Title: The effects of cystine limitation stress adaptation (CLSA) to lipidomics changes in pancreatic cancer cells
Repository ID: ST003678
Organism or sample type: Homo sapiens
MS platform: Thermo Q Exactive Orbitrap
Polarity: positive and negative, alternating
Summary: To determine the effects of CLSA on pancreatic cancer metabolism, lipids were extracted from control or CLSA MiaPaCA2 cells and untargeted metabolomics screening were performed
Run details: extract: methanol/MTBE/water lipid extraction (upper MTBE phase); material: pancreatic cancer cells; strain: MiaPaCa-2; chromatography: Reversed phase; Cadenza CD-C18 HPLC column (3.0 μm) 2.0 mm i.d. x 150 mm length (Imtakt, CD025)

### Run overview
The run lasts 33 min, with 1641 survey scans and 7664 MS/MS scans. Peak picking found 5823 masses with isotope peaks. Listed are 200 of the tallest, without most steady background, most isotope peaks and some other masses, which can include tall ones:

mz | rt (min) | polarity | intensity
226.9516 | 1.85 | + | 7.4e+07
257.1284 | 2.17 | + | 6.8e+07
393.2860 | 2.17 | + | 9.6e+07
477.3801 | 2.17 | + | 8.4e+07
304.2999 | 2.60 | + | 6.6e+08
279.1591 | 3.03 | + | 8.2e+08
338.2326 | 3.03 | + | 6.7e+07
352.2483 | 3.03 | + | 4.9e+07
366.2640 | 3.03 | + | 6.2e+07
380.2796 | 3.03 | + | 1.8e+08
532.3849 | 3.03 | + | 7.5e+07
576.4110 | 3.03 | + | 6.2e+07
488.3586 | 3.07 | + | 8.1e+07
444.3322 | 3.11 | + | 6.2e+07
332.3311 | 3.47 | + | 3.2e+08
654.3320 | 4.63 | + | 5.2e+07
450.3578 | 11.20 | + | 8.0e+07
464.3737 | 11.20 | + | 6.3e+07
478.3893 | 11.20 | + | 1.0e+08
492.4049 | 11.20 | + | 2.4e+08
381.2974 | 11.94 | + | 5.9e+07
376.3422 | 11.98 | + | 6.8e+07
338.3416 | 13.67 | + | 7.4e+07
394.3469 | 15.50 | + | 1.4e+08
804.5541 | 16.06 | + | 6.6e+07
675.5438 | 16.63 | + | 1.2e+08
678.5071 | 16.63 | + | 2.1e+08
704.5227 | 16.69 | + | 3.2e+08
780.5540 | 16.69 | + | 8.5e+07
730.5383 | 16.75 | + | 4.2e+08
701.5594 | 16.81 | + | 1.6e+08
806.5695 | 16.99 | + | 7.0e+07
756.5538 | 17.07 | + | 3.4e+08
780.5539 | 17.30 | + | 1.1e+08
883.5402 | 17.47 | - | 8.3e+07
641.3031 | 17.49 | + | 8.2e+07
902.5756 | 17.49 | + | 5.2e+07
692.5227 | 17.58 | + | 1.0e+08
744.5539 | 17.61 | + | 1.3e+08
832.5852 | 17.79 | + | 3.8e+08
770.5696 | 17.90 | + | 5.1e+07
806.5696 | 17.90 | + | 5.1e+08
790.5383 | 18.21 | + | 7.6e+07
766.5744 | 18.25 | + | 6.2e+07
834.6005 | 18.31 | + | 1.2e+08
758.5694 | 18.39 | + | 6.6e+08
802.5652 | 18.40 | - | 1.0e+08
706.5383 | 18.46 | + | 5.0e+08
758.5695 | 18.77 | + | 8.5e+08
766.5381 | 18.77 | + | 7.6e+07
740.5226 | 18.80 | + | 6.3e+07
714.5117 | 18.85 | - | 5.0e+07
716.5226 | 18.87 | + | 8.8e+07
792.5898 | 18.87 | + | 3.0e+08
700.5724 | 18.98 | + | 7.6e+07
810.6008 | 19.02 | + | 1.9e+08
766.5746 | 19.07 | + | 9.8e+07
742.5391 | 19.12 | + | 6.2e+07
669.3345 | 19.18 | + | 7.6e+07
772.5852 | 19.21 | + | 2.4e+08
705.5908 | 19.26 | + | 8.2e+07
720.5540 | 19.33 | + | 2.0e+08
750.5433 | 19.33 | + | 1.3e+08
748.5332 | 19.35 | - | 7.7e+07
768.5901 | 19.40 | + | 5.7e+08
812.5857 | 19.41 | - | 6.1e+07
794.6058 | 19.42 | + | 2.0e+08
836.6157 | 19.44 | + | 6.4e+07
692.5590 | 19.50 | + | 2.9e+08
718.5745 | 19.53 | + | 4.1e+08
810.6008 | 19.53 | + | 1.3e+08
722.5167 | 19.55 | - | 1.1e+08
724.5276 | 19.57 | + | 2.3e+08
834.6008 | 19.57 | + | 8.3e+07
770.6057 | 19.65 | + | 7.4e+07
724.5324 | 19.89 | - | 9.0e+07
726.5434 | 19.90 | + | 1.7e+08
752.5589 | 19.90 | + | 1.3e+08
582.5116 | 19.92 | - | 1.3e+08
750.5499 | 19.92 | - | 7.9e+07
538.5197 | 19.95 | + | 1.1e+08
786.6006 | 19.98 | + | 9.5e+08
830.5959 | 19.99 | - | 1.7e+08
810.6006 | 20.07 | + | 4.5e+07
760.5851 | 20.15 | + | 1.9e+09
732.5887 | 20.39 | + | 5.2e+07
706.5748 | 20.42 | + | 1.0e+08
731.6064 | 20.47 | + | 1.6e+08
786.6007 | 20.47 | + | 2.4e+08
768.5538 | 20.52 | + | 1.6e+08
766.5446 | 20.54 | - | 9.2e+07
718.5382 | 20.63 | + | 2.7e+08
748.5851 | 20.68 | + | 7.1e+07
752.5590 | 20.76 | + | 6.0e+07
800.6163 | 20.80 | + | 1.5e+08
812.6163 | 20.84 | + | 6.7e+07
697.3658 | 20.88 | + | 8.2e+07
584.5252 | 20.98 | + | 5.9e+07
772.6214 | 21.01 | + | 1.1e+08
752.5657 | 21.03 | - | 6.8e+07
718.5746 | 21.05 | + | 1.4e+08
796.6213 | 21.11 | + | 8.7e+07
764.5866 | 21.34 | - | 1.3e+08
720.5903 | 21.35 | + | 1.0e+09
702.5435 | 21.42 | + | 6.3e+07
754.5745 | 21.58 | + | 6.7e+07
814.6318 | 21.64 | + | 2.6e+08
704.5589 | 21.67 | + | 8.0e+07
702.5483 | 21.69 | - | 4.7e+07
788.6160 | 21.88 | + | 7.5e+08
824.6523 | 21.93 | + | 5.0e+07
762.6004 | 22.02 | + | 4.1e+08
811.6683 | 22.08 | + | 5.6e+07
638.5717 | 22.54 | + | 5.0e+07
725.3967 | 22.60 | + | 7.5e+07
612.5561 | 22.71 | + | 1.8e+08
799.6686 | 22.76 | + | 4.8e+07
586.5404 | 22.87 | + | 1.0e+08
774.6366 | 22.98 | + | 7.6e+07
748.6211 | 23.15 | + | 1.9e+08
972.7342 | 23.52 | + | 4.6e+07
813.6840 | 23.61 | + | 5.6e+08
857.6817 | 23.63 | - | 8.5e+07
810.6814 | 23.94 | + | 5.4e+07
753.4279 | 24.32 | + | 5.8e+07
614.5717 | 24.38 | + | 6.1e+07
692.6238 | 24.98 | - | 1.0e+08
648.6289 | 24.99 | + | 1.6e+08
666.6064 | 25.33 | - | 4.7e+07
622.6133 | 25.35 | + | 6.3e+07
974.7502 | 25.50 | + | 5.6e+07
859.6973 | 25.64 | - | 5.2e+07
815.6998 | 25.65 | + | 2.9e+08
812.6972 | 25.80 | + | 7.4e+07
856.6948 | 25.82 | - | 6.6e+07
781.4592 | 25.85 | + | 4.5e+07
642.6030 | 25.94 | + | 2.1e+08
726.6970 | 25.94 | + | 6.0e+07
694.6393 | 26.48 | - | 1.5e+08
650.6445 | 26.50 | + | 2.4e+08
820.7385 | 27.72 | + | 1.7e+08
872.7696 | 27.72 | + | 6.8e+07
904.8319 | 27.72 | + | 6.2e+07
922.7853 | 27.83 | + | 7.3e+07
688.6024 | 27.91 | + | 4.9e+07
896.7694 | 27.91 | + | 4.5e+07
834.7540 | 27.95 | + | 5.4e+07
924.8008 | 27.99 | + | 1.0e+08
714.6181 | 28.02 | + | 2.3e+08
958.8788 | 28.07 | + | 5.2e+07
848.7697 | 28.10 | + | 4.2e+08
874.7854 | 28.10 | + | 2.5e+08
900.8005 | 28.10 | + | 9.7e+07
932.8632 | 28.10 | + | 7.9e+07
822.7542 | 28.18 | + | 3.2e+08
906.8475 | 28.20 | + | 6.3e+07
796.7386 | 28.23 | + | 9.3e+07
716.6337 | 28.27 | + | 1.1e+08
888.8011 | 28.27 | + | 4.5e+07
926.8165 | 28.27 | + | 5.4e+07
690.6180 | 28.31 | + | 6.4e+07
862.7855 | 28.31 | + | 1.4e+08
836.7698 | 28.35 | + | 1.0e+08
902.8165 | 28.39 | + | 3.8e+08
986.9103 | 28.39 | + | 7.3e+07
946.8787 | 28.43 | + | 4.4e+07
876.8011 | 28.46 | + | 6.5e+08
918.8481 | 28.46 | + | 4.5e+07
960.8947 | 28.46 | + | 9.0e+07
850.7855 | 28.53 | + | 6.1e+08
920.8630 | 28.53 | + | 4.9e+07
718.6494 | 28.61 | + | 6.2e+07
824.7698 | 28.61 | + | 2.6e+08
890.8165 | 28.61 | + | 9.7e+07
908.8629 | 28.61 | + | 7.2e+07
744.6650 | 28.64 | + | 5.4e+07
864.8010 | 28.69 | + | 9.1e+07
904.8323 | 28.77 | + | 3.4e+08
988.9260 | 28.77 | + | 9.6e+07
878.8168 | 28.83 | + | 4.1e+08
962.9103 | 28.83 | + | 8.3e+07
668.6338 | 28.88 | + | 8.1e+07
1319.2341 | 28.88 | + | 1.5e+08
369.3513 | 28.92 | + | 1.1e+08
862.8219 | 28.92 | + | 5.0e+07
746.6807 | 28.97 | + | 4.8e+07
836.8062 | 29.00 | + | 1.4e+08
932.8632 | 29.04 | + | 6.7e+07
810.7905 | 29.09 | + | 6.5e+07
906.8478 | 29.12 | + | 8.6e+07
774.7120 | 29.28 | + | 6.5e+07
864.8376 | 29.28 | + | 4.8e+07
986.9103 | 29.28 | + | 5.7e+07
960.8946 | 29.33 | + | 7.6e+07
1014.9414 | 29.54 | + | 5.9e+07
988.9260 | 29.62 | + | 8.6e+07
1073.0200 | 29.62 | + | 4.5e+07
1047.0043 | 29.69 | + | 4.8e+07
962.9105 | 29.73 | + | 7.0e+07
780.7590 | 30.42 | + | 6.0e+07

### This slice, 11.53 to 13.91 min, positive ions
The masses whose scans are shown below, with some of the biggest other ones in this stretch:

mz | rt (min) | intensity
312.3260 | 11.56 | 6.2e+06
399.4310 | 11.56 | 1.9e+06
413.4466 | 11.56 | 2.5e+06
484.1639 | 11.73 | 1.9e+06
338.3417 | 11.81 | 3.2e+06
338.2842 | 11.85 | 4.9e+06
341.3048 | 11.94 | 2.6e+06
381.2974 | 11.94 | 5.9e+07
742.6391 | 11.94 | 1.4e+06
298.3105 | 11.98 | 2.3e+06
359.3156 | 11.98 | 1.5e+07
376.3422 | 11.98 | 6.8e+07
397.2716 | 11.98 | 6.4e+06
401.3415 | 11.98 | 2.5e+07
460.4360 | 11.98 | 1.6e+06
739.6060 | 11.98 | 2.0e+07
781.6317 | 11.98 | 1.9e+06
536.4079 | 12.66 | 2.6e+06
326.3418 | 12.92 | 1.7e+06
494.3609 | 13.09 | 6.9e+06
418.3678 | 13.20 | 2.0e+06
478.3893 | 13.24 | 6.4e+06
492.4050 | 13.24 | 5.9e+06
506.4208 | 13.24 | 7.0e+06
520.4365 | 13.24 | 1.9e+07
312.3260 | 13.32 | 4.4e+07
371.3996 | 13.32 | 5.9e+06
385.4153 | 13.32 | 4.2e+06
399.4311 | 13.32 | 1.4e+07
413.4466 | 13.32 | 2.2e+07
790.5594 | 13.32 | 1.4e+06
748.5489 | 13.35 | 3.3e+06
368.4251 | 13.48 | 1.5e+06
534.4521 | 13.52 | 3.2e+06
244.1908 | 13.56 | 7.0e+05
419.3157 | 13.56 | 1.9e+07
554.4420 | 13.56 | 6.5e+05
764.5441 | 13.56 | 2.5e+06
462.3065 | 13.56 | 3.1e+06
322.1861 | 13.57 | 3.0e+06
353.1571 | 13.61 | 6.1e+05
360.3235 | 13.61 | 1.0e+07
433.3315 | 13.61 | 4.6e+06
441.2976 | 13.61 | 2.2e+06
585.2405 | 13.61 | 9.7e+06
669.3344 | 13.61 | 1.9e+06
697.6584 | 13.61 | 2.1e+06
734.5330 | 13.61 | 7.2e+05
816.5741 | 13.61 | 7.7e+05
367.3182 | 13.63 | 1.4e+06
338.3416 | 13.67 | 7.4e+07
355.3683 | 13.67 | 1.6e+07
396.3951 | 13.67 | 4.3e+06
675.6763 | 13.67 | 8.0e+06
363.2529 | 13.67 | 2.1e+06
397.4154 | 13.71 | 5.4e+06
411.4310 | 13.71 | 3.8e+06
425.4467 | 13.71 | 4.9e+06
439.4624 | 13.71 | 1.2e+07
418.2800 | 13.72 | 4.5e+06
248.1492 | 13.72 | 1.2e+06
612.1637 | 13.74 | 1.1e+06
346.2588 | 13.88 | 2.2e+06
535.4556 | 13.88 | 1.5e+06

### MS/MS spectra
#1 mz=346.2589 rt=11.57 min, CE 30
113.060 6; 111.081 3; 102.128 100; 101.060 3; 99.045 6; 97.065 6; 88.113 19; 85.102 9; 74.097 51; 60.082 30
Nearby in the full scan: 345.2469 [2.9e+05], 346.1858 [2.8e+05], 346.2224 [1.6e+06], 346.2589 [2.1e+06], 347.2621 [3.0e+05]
Tentative composition C18H36NO5+. Estimated probability 0.80. The spectrum may be mixed.
Assigned peaks:
m/z 60.082 C3H10N+
m/z 74.097 C4H12N+
m/z 85.102 C6H13+
m/z 88.113 C5H14N+
m/z 97.065 C6H9O+
m/z 99.045 C5H7O2+
m/z 102.128 C6H16N+
m/z 113.060 C6H9O2+

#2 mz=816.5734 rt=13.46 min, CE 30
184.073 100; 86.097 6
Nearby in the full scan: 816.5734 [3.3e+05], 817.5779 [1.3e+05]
A weak lead: PC 36:3;O2, C44H82NO10P, [M+H]+. Estimated probability 0.64.
Assigned peaks:
m/z 86.097 C5H12N+
m/z 184.073 C5H15NO4P+

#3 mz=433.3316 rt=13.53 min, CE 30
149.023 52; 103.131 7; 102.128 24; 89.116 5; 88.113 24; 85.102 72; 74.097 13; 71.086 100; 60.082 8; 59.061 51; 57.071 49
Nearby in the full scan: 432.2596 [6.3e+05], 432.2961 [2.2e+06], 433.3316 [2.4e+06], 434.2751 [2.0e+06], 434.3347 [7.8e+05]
C27H45O4+; most likely C27H44O4 as [M+H]+. No structure assigned. Estimated probability 0.85. Class: Benzene and substituted derivatives. This scan alone may not settle the call.
Assigned peaks:
m/z 57.071 C4H9+
m/z 71.086 C5H11+
m/z 85.102 C6H13+
m/z 149.023 C8H5O3+
Structure candidates for C27H44O4 [M+H]+, most likely first:
CC(C)CCCCCCCOC(=O)c1ccccc1C(=O)OCCCCCCC(C)C, p=0.12
2-O-decyl 1-O-nonyl benzene-1,2-dicarboxylate, CCCCCCCCCCOC(=O)c1ccccc1C(=O)OCCCCCCCCC, p=0.08
not listed, p=0.80

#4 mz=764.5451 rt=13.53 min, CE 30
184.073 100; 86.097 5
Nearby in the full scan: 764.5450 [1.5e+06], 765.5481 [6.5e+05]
Tentative composition C40H79NO10P+. Estimated probability 0.59. Class: Glycerophospholipids.
Assigned peaks:
m/z 86.097 C5H12N+
m/z 184.073 C5H15NO4P+

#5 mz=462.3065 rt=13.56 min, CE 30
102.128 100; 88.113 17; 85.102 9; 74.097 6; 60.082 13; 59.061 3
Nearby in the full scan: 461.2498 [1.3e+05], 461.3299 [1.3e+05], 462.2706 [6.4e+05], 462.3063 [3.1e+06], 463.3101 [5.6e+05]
Tentative formulas, best first: C23H44NO8+, score 0.89. Fragments with one fitting formula: 102.128 C6H16N+, 88.113 C5H14N+, 85.102 C6H13+, 74.097 C4H12N+, 60.082 C3H10N+.

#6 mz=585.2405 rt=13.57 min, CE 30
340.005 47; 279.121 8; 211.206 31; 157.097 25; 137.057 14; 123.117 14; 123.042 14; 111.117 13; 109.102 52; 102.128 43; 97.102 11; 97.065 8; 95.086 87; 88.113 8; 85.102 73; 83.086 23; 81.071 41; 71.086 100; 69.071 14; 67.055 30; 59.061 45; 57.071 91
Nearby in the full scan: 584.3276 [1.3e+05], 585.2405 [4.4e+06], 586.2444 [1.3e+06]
Fragments with one fitting formula: 157.097 C7H13N2O2+, 123.117 C9H15+, 111.117 C8H15+, 109.102 C8H13+, 102.128 C6H16N+, 97.102 C7H13+, 97.065 C6H9O+, 95.086 C7H11+, 88.113 C5H14N+, 85.102 C6H13+, 83.086 C6H11+, 81.071 C6H9+, 71.086 C5H11+, 69.071 C5H9+, 67.055 C5H7+.

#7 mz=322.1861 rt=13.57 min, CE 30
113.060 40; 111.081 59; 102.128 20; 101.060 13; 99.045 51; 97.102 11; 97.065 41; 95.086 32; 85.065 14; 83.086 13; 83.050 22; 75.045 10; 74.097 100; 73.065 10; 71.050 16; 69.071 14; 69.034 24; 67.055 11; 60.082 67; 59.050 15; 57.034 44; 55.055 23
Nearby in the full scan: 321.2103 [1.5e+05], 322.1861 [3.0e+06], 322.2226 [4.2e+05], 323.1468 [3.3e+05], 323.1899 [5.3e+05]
Tentative composition C14H28NO7+. Estimated probability 0.76.
Assigned peaks:
m/z 55.055 C4H7+
m/z 57.034 C3H5O+
m/z 59.050 C3H7O+
m/z 67.055 C5H7+
m/z 69.034 C4H5O+
m/z 69.071 C5H9+
m/z 71.050 C4H7O+
m/z 73.065 C4H9O+
m/z 75.045 C3H7O2+
m/z 83.050 C5H7O+
m/z 83.086 C6H11+
m/z 85.065 C5H9O+
m/z 95.086 C7H11+
m/z 97.065 C6H9O+
m/z 97.102 C7H13+
m/z 99.045 C5H7O2+
m/z 101.060 C5H9O2+
m/z 111.081 C7H11O+
m/z 113.060 C6H9O2+

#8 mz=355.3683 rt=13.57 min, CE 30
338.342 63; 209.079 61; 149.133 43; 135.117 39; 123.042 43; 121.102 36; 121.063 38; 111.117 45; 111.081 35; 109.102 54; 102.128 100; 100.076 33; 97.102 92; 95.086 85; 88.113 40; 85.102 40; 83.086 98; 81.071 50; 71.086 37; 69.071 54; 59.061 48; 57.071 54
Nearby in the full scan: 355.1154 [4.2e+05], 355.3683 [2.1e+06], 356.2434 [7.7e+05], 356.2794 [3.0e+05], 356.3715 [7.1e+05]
A weak lead: FA 22:1 amide, C22H43NO, [M+NH4]+. Estimated probability 0.81.
Assigned peaks:
m/z 57.071 C4H9+
m/z 59.061 C2H7N2+
m/z 69.071 C5H9+
m/z 71.086 C5H11+
m/z 81.071 C6H9+
m/z 83.086 C6H11+
m/z 85.102 C6H13+
m/z 88.113 C5H14N+
m/z 95.086 C7H11+
m/z 97.102 C7H13+
m/z 100.076 C5H10NO+
m/z 102.128 C6H16N+
m/z 109.102 C8H13+
m/z 111.081 C7H11O+
m/z 111.117 C8H15+
m/z 121.102 C9H13+
m/z 135.117 C10H15+
m/z 149.133 C11H17+
m/z 338.342 C22H44NO+

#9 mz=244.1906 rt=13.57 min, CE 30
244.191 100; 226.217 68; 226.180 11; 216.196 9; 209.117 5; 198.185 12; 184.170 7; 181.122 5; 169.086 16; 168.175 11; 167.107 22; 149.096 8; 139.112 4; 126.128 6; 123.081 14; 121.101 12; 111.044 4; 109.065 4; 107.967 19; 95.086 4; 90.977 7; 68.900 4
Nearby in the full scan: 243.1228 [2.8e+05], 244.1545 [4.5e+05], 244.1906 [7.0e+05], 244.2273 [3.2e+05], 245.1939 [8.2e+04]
Tentative composition C13H26NO3+. Estimated probability 0.53. The spectrum may be mixed.
Assigned peaks:
m/z 95.086 C7H11+
m/z 109.065 C7H9O+
m/z 111.044 C6H7O2+
m/z 121.101 C9H13+
m/z 123.081 C8H11O+
m/z 126.128 C8H16N+
m/z 139.112 C9H15O+
m/z 149.096 C10H13O+
m/z 167.107 C10H15O2+
m/z 168.175 C11H22N+
m/z 181.122 C11H17O2+
m/z 184.170 C11H22NO+
m/z 198.185 C12H24NO+
m/z 216.196 C12H26NO2+
m/z 226.180 C13H24NO2+
m/z 244.191 C13H26NO3+ (precursor)

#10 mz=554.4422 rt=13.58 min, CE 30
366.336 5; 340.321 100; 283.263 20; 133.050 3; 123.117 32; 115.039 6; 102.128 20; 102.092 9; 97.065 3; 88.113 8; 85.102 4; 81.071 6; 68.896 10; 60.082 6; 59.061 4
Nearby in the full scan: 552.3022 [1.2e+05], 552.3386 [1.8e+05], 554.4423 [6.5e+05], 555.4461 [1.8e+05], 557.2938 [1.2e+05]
Composition C32H60NO6+; not identified further. Estimated probability 0.96. Class: Fatty Acyls.
Assigned peaks:
m/z 60.082 C3H10N+
m/z 81.071 C6H9+
m/z 85.102 C6H13+
m/z 88.113 C5H14N+
m/z 102.092 C5H12NO+
m/z 102.128 C6H16N+
m/z 115.039 C5H7O3+
m/z 123.117 C9H15+
m/z 283.263 C18H35O2+
m/z 340.321 C21H42NO2+
m/z 366.336 C23H44NO2+

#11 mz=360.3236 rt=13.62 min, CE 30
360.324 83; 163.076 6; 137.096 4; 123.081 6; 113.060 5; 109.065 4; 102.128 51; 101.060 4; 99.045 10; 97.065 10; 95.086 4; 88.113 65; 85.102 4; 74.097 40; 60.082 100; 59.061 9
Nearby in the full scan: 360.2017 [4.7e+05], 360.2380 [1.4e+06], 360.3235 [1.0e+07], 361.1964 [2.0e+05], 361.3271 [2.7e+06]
Elutes with scan 8, and the two masses fit one molecule, C22H43NO, as [M+NH4]+ there and [M+Na]+ here. A weak lead: FA 22:1 amide, C22H43NO, [M+Na]+. Another ion of the same compound would help confirm this. Estimated probability 0.75.
Assigned peaks:
m/z 60.082 C3H10N+
m/z 74.097 C4H12N+
m/z 85.102 C6H13+
m/z 88.113 C5H14N+
m/z 95.086 C7H11+
m/z 97.065 C6H9O+
m/z 102.128 C6H16N+
m/z 123.081 C8H11O+
m/z 360.324 C22H43NNaO+ (precursor)

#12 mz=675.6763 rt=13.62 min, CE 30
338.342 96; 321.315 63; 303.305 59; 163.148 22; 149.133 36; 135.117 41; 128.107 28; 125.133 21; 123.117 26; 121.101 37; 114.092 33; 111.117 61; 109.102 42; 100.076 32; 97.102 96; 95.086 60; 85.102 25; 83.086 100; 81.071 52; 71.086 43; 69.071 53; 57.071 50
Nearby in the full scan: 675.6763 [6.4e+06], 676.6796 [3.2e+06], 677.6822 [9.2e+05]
Comes out with scan 8, and the two masses fit one molecule, C22H43NO, as [M+NH4]+ there and [2M+H]+ here. That would make the ion C44H87N2O2+.
Assigned peaks:
m/z 57.071 C4H9+
m/z 69.071 C5H9+
m/z 71.086 C5H11+
m/z 81.071 C6H9+
m/z 83.086 C6H11+
m/z 85.102 C6H13+
m/z 95.086 C7H11+
m/z 97.102 C7H13+
m/z 100.076 C5H10NO+
m/z 109.102 C8H13+
m/z 111.117 C8H15+
m/z 114.092 C6H12NO+
m/z 121.101 C9H13+
m/z 123.117 C9H15+
m/z 125.133 C9H17+
m/z 128.107 C7H14NO+
m/z 135.117 C10H15+
m/z 149.133 C11H17+
m/z 163.148 C12H19+
m/z 303.305 C22H39+
m/z 321.315 C22H41O+
m/z 338.342 C22H44NO+

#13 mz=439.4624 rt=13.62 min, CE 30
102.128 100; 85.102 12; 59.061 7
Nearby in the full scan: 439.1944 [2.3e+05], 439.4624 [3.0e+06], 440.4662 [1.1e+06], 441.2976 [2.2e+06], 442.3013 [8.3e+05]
Tentative composition C28H59N2O+. This scan alone may not settle the call. Estimated probability 0.75.
Assigned peaks:
m/z 59.061 C2H7N2+
m/z 85.102 C6H13+
m/z 102.128 C6H16N+

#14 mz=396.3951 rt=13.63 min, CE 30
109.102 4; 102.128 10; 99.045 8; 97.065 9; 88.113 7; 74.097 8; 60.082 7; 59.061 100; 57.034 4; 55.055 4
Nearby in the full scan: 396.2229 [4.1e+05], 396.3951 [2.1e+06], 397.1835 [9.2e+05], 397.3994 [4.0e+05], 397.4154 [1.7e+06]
Composition C24H50N3O+; not identified further. Another ion of the same compound would help confirm this. Estimated probability 0.96.
Assigned peaks:
m/z 55.055 C4H7+
m/z 59.061 C2H7N2+
m/z 60.082 C3H10N+
m/z 74.097 C4H12N+
m/z 88.113 C5H14N+
m/z 97.065 C6H9O+
m/z 102.128 C6H16N+
m/z 109.102 C8H13+

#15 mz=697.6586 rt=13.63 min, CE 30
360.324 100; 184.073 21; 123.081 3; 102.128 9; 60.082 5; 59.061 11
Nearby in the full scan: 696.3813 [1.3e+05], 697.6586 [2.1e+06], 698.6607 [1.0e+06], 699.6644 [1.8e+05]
Appears at about the same time as scan 8, and the two masses fit one molecule, C22H43NO, as [M+NH4]+ there and [2M+Na]+ here. That would make the ion C44H86N2NaO2+.
Assigned peaks:
m/z 59.061 C2H7N2+
m/z 60.082 C3H10N+
m/z 102.128 C6H16N+
m/z 360.324 C22H43NNaO+

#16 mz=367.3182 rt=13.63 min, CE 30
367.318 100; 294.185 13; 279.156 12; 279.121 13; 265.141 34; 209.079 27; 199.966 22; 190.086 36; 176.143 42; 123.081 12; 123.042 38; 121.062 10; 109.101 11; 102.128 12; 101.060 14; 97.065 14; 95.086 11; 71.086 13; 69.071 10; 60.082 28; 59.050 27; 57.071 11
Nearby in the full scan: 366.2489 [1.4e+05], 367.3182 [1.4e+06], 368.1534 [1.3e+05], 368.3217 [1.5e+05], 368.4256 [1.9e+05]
Fragments with one fitting formula: 123.081 C8H11O+, 109.101 C8H13+, 102.128 C6H16N+, 101.060 C5H9O2+, 97.065 C6H9O+, 95.086 C7H11+, 71.086 C5H11+, 69.071 C5H9+, 60.082 C3H10N+, 57.071 C4H9+.

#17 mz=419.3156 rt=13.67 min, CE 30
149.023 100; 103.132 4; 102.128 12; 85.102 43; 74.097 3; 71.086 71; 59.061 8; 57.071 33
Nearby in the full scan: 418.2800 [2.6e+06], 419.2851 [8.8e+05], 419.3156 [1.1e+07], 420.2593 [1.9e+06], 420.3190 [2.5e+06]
Fragments with one fitting formula: 102.128 C6H16N+, 85.102 C6H13+, 71.086 C5H11+, 59.061 C2H7N2+.

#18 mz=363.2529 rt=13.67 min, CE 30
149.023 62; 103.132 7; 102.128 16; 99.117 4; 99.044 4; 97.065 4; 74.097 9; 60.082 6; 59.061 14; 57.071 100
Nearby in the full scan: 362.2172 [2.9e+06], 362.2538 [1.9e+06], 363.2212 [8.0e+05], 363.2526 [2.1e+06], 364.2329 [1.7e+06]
Fragments with one fitting formula: 102.128 C6H16N+, 74.097 C4H12N+.

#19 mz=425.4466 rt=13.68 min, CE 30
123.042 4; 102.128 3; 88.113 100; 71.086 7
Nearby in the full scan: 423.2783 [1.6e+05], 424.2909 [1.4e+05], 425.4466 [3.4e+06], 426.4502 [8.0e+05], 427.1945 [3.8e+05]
Tentatively CCCCCCCCC=CCCCCCCCCCCCC(=O)NCCCCC or a related isomer (C27H53NO, [M+NH4]+). This scan alone may not settle the call. Estimated probability 0.59.
Assigned peaks:
m/z 71.086 C5H11+
m/z 88.113 C5H14N+

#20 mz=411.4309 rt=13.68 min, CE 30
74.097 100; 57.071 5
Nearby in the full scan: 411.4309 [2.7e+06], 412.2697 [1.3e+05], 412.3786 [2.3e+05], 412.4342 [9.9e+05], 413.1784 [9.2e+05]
Tentative formulas, best first: C26H55N2O+, score 0.65. The first would be C26H54N2O as [M+H]+. Assuming C26H55N2O+: fragments: 74.097 C4H12N+, 57.071 C4H9+.

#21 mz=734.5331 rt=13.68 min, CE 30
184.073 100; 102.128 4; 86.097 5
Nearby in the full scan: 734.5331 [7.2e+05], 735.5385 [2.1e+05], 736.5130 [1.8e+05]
A weak lead: PS O-33:1, C39H76NO9P, [M+H]+. Estimated probability 0.61.
Assigned peaks:
m/z 86.097 C5H12N+
m/z 184.073 C5H15NO4P+

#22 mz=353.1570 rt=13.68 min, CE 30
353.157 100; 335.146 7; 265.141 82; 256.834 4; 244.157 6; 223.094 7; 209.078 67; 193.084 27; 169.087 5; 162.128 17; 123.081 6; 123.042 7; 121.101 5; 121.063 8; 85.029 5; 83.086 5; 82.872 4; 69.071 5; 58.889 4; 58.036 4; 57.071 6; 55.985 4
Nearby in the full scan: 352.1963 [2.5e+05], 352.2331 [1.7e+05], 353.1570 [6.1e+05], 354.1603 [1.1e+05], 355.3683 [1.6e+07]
Tentative composition C16H26NaO7+. This spectrum alone may not be enough to confirm it. Estimated probability 0.62.
Assigned peaks:
m/z 57.071 C4H9+
m/z 69.071 C5H9+
m/z 83.086 C6H11+
m/z 85.029 C4H5O2+
m/z 121.063 C6H10NaO+
m/z 121.101 C9H13+
m/z 123.042 C5H8NaO2+
m/z 123.081 C8H11O+
m/z 169.087 C9H13O3+
m/z 193.084 C9H14NaO3+
m/z 209.078 C9H14NaO4+
m/z 223.094 C10H16NaO4+
m/z 265.141 C13H22NaO4+
m/z 335.146 C16H24NaO6+
m/z 353.157 C16H26NaO7+ (precursor)

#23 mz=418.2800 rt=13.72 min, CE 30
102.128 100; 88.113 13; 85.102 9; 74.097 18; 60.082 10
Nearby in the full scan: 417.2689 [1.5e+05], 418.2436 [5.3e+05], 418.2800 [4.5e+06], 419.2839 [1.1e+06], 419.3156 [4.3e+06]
Tentative composition C21H40NO7+. This spectrum alone may not be enough to confirm it. Estimated probability 0.54.
Assigned peaks:
m/z 85.102 C6H13+

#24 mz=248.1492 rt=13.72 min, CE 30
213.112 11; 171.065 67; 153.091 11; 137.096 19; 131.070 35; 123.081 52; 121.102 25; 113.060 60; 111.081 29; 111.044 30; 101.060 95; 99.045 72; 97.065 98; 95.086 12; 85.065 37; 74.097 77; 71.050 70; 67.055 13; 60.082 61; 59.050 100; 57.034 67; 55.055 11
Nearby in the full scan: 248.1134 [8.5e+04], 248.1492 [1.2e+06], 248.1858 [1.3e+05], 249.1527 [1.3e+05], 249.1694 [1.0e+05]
Tentative composition C11H22NO5+. Estimated probability 0.87.
Assigned peaks:
m/z 55.055 C4H7+
m/z 57.034 C3H5O+
m/z 59.050 C3H7O+
m/z 67.055 C5H7+
m/z 71.050 C4H7O+
m/z 85.065 C5H9O+
m/z 95.086 C7H11+
m/z 97.065 C6H9O+
m/z 99.045 C5H7O2+
m/z 101.060 C5H9O2+
m/z 111.044 C6H7O2+
m/z 111.081 C7H11O+
m/z 113.060 C6H9O2+
m/z 121.102 C9H13+
m/z 123.081 C8H11O+
m/z 131.070 C6H11O3+
m/z 137.096 C9H13O+
m/z 153.091 C9H13O2+
m/z 171.065 C8H11O4+
m/z 213.112 C11H17O4+

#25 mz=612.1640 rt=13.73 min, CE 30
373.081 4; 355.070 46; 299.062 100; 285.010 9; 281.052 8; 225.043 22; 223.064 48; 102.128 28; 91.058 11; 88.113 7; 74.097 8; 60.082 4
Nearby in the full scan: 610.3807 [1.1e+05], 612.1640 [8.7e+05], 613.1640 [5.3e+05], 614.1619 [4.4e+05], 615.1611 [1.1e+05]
Likely siloxane background ion. Estimated probability 0.95.

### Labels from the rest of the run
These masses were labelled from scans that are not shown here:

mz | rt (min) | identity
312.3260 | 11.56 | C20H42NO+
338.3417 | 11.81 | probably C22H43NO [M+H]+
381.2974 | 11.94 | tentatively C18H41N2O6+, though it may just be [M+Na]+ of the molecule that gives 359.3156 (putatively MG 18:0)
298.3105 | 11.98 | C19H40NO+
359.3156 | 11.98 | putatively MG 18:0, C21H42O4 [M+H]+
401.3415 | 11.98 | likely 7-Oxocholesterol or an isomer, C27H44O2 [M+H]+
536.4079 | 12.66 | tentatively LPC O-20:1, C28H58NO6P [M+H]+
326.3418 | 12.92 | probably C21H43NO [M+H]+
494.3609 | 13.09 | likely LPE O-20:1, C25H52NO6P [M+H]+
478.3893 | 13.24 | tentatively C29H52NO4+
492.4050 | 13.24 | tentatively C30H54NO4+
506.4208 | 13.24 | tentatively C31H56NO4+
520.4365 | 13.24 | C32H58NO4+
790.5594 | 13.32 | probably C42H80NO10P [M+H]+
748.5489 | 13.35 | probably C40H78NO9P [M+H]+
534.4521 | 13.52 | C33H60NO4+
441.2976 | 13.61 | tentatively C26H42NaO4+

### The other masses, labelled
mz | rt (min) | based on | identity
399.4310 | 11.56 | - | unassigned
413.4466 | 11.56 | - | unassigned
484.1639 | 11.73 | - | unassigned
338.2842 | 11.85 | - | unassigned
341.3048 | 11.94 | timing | probably [M+H-H2O]+ of the molecule that gives 359.3156 (putatively MG 18:0)
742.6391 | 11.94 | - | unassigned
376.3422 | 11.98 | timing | probably [M+NH4]+ of the molecule that gives 359.3156 (putatively MG 18:0)
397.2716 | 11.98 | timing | probably [M+K]+ of the molecule that gives 359.3156 (putatively MG 18:0)
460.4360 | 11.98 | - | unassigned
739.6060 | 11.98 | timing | probably [2M+Na]+ of the molecule that gives 359.3156 (putatively MG 18:0)
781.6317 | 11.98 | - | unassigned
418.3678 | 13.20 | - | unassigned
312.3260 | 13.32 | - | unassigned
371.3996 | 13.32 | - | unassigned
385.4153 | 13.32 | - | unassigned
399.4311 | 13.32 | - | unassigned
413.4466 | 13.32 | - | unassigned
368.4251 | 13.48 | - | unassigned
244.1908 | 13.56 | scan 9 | tentatively C13H26NO3+ (the spectrum may be mixed)
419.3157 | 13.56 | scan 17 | unassigned
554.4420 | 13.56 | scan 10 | C32H60NO6+
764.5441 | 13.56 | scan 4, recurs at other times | tentatively C40H79NO10P+ (perhaps background, or a peak's tail)
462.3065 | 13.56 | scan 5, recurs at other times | unassigned (perhaps background, or a peak's tail)
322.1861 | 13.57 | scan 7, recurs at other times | tentatively C14H28NO7+ (perhaps background, or a peak's tail)
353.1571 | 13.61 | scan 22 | tentatively C16H26NaO7+
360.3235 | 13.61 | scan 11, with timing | probably [M+Na]+ of the molecule that gives 355.3683 (tentatively FA 22:1 amide), usually a lab contaminant
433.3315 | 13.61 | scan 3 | probably C27H44O4 [M+H]+
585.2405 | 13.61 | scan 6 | unassigned
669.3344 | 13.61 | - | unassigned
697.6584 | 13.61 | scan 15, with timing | probably [2M+Na]+ of the molecule that gives 355.3683 (tentatively FA 22:1 amide), usually a lab contaminant
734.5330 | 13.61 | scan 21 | tentatively PS O-33:1, C39H76NO9P [M+H]+
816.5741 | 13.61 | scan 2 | tentatively PC 36:3;O2, C44H82NO10P [M+H]+
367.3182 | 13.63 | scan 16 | unassigned
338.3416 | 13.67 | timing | probably [M+H]+ of the molecule that gives 355.3683 (tentatively FA 22:1 amide), usually a lab contaminant
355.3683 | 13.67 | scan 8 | tentatively FA 22:1 amide, C22H43NO [M+NH4]+, usually a lab contaminant
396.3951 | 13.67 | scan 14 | probably C24H50N3O+
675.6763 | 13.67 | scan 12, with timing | probably [2M+H]+ of the molecule that gives 355.3683 (tentatively FA 22:1 amide), usually a lab contaminant
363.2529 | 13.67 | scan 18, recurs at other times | unassigned (perhaps background, or a peak's tail)
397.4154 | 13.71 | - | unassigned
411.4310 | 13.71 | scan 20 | unassigned
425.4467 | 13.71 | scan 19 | tentatively CCCCCCCCC=CCCCCCCCCCCCC(=O)NCCCCC or an isomer, C27H53NO [M+NH4]+, usually a lab contaminant
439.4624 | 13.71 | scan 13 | tentatively C28H59N2O+
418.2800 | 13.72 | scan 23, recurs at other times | tentatively C21H40NO7+ (perhaps background, or a peak's tail)
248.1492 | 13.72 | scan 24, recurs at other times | tentatively C11H22NO5+ (perhaps background, or a peak's tail)
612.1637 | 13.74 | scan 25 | probably a siloxane background ion
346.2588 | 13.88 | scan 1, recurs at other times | tentatively C18H36NO5+ (the spectrum may be mixed) (perhaps background, or a peak's tail)
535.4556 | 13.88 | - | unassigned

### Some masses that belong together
- At 11.98 min, 5 masses probably come from one molecule, putatively MG 18:0 (C21H42O4): 359.3156 [M+H]+, 376.3422 [M+NH4]+, 397.2716 [M+K]+, 341.3048 [M+H-H2O]+ and 739.6060 [2M+Na]+.
- At 13.67 min, 5 masses probably come from one molecule, tentatively FA 22:1 amide (C22H43NO), usually a lab contaminant: 355.3683 [M+NH4]+, 338.3416 [M+H]+, 360.3235 [M+Na]+, 675.6763 [2M+H]+ and 697.6584 [2M+Na]+.